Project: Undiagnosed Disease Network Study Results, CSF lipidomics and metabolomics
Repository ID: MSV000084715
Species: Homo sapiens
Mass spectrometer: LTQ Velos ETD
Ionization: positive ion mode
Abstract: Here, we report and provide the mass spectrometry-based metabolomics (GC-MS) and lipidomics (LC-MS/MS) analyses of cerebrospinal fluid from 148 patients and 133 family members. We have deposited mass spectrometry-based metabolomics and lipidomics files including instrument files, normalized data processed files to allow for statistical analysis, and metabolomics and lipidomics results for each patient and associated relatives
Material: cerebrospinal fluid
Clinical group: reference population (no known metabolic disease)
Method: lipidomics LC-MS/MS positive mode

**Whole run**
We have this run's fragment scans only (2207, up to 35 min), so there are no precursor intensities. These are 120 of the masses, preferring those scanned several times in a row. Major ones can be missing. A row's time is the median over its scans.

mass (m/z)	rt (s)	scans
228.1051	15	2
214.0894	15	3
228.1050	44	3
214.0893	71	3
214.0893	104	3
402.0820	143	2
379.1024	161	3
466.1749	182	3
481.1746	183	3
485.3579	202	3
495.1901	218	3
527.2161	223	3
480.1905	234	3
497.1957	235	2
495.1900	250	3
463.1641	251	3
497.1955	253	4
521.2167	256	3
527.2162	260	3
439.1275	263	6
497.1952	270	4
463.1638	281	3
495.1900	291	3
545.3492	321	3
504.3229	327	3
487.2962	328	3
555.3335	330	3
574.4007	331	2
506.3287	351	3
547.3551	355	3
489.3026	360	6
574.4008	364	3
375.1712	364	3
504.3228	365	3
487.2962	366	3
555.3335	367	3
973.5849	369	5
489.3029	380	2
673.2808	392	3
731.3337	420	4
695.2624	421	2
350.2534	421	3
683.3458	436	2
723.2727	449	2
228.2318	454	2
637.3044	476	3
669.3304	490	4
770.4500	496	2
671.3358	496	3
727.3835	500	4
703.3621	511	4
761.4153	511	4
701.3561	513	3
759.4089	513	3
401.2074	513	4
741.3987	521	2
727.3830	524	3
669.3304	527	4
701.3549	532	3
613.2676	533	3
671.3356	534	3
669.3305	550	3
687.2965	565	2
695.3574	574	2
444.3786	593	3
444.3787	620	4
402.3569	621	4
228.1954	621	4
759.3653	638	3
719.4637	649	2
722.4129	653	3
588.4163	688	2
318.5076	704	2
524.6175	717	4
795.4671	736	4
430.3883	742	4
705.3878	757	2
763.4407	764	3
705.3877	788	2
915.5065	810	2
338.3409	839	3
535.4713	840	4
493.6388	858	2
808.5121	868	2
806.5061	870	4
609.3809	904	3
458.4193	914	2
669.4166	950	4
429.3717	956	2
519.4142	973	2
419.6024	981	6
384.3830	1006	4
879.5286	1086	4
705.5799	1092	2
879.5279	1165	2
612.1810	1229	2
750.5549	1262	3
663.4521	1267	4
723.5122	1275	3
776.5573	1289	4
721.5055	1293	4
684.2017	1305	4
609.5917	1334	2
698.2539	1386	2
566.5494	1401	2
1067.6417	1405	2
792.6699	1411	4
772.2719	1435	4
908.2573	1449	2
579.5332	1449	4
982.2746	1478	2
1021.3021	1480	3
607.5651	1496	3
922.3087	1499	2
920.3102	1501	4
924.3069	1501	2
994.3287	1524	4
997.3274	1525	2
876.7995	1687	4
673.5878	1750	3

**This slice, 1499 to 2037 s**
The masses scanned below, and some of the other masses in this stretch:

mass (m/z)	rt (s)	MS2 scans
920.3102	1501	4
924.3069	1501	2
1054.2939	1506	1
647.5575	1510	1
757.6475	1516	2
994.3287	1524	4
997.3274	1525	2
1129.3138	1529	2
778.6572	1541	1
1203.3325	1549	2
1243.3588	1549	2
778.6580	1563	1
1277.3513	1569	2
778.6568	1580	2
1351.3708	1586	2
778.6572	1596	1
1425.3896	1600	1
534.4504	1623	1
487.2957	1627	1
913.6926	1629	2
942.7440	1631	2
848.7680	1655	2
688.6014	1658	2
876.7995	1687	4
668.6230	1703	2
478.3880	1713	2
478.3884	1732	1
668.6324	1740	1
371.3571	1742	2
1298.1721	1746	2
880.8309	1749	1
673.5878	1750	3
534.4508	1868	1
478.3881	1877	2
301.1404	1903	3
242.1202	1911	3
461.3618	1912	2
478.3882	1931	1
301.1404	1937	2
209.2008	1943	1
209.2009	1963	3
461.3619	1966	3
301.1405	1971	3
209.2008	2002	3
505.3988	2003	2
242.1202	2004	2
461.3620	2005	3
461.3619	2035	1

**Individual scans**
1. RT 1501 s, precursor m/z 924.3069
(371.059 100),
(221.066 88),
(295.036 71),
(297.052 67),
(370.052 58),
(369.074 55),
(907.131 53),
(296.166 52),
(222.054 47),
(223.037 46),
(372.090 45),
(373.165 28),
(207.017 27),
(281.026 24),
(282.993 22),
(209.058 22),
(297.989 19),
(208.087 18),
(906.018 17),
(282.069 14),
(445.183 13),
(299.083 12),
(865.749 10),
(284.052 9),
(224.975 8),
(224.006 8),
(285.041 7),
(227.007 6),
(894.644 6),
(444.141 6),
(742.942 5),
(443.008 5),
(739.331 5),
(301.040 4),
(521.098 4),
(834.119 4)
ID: Likely siloxane background ion. A better scan would help confirm this. Estimated probability 0.93.

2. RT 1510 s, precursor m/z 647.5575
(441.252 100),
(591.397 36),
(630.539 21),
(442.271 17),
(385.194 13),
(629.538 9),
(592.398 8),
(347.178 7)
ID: Ion formula probably C39H76NaO5+. Another ion of the same compound would help confirm this.

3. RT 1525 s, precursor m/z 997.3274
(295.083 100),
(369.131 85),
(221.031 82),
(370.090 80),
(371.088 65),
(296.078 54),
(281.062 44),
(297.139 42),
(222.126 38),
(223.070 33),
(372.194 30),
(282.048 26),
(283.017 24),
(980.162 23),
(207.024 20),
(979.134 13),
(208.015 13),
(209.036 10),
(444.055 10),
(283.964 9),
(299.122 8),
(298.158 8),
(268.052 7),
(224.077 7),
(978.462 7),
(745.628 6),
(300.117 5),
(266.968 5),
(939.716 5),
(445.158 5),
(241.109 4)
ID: Likely siloxane background ion. A better scan would help confirm this. Estimated probability 0.93.

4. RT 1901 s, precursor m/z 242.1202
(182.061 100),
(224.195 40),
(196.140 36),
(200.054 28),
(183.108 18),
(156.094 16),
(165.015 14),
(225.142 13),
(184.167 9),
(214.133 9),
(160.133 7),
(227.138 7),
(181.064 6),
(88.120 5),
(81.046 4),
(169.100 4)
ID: Ion formula probably C12H20NO2S+. A better scan would help confirm this. Much of the strong signal is not assigned to this ion.

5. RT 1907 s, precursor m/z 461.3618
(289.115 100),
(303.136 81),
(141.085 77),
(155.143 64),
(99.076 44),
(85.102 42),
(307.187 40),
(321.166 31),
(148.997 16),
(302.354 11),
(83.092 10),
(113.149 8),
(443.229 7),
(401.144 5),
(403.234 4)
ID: Ion formula probably C29H49O4+. Another ion of the same compound would help confirm this. Much of the strong signal is not assigned to this ion.

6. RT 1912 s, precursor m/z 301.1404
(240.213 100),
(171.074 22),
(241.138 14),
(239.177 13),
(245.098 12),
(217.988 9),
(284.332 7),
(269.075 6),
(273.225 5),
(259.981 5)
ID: Composition C16H22NaO4+; not identified further. A better scan would help confirm this.

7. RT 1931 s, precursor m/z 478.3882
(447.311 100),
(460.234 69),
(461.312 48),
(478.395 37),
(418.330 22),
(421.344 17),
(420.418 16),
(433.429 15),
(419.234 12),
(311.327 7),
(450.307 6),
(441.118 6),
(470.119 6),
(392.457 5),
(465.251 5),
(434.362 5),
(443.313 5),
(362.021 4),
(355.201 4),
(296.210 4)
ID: Ion formula probably C29H52NO4+. A better scan would help confirm this. Much of the strong signal is not assigned to this ion.

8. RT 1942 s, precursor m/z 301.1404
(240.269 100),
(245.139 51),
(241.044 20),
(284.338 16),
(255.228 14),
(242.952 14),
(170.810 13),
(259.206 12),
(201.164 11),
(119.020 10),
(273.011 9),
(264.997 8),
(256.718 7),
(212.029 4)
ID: Ion formula probably C16H22NaO4+. A better scan would help confirm this.

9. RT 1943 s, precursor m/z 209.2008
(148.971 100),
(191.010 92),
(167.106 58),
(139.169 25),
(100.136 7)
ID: Ion formula probably C13H25N2+. A better scan would help confirm this. Much of the strong signal is not assigned to this ion.

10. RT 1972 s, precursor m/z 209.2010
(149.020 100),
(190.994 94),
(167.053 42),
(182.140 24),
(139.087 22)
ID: Composition C13H25N2+; not identified further. A better scan would help confirm this. Much of the strong signal is not assigned to this ion.

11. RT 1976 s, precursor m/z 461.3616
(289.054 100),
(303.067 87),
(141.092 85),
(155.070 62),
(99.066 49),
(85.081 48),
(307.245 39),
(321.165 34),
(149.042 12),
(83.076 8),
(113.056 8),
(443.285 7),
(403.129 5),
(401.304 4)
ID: Ion formula probably C29H49O4+. Another ion of the same compound would help confirm this. Much of the strong signal is not assigned to this ion.

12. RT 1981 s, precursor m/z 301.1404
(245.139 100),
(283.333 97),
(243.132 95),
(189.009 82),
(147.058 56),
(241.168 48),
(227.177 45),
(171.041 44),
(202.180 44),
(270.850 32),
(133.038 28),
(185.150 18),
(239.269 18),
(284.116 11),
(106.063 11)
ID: Ion formula probably C16H22NaO4+. A better scan would help confirm this.

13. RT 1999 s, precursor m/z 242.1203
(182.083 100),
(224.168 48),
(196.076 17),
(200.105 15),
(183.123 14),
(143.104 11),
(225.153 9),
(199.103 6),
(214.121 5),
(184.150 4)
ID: Ion formula probably C12H20NO2S+. A better scan would help confirm this. Much of the strong signal is not assigned to this ion.

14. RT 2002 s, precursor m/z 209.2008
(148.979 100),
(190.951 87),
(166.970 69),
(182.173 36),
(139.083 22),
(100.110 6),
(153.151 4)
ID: Likely siloxane background ion. A better scan would help confirm this. Estimated probability 0.93.

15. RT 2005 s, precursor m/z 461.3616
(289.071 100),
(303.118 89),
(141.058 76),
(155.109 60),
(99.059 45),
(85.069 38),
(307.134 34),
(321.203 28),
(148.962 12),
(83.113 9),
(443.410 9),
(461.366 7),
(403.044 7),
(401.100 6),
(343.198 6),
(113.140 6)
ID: Ion formula probably C29H49O4+. Another ion of the same compound would help confirm this. Much of the strong signal is not assigned to this ion.

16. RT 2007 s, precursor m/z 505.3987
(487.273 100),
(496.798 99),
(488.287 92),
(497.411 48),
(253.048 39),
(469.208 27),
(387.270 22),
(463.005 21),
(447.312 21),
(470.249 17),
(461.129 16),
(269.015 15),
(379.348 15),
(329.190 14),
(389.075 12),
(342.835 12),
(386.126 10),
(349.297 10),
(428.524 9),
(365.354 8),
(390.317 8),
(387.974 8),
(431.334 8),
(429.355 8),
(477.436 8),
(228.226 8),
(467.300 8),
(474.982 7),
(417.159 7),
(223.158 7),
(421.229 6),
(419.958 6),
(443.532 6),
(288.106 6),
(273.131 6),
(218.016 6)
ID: Ion formula probably C30H53N2O4+. A better scan would help confirm this. Much of the strong signal is not assigned to this ion.

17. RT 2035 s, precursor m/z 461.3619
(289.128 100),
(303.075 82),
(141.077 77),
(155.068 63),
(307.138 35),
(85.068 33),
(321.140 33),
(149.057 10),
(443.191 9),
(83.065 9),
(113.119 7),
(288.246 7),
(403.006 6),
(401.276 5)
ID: Ion formula probably C29H49O4+. Another ion of the same compound would help confirm this. Much of the strong signal is not assigned to this ion.

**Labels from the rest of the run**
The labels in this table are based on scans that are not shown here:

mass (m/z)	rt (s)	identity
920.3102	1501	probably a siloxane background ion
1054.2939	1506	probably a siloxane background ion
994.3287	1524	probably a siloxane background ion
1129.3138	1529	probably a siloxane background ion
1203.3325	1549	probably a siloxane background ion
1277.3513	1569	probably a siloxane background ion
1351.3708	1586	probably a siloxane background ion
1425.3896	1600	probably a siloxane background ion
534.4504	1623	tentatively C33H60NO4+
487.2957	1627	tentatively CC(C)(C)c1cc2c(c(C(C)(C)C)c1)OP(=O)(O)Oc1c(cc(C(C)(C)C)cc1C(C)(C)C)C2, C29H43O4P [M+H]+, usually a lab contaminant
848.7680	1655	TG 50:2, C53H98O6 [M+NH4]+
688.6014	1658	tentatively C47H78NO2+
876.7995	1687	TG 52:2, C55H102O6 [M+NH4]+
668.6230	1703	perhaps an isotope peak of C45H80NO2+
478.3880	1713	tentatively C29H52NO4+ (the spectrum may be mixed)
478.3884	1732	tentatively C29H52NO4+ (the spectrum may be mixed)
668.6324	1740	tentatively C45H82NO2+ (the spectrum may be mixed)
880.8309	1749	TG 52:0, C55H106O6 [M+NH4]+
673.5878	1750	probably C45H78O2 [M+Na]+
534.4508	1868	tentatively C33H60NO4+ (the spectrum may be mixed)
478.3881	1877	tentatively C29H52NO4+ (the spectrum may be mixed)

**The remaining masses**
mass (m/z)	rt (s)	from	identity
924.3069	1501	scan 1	probably a siloxane background ion
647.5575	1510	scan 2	tentatively C39H76NaO5+
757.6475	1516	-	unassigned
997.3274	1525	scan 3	probably a siloxane background ion
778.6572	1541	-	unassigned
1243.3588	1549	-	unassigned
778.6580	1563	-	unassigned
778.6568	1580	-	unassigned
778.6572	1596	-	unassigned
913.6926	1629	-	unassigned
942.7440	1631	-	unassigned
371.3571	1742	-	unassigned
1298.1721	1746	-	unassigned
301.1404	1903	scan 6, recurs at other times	probably C16H22NaO4+ (perhaps background, or a peak's tail)
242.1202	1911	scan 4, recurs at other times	tentatively C12H20NO2S+ (the spectrum may be mixed) (perhaps background, or a peak's tail)
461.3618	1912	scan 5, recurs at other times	tentatively C29H49O4+ (the spectrum may be mixed) (perhaps background, or a peak's tail)
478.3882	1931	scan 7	tentatively C29H52NO4+ (the spectrum may be mixed)
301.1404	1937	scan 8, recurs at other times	tentatively C16H22NaO4+ (perhaps background, or a peak's tail)
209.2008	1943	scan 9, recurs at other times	tentatively C13H25N2+ (the spectrum may be mixed) (perhaps background, or a peak's tail)
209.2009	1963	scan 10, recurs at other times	probably C13H25N2+ (the spectrum may be mixed) (perhaps background, or a peak's tail)
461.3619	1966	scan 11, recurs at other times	tentatively C29H49O4+ (the spectrum may be mixed) (perhaps background, or a peak's tail)
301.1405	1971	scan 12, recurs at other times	tentatively C16H22NaO4+ (perhaps background, or a peak's tail)
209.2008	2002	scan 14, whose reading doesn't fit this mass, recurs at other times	unassigned (perhaps background, or a peak's tail)
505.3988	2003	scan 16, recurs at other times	tentatively C30H53N2O4+ (the spectrum may be mixed) (perhaps background, or a peak's tail)
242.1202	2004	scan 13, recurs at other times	tentatively C12H20NO2S+ (the spectrum may be mixed) (perhaps background, or a peak's tail)
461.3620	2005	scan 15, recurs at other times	tentatively C29H49O4+ (the spectrum may be mixed) (perhaps background, or a peak's tail)
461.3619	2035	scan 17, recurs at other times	tentatively C29H49O4+ (the spectrum may be mixed) (perhaps background, or a peak's tail)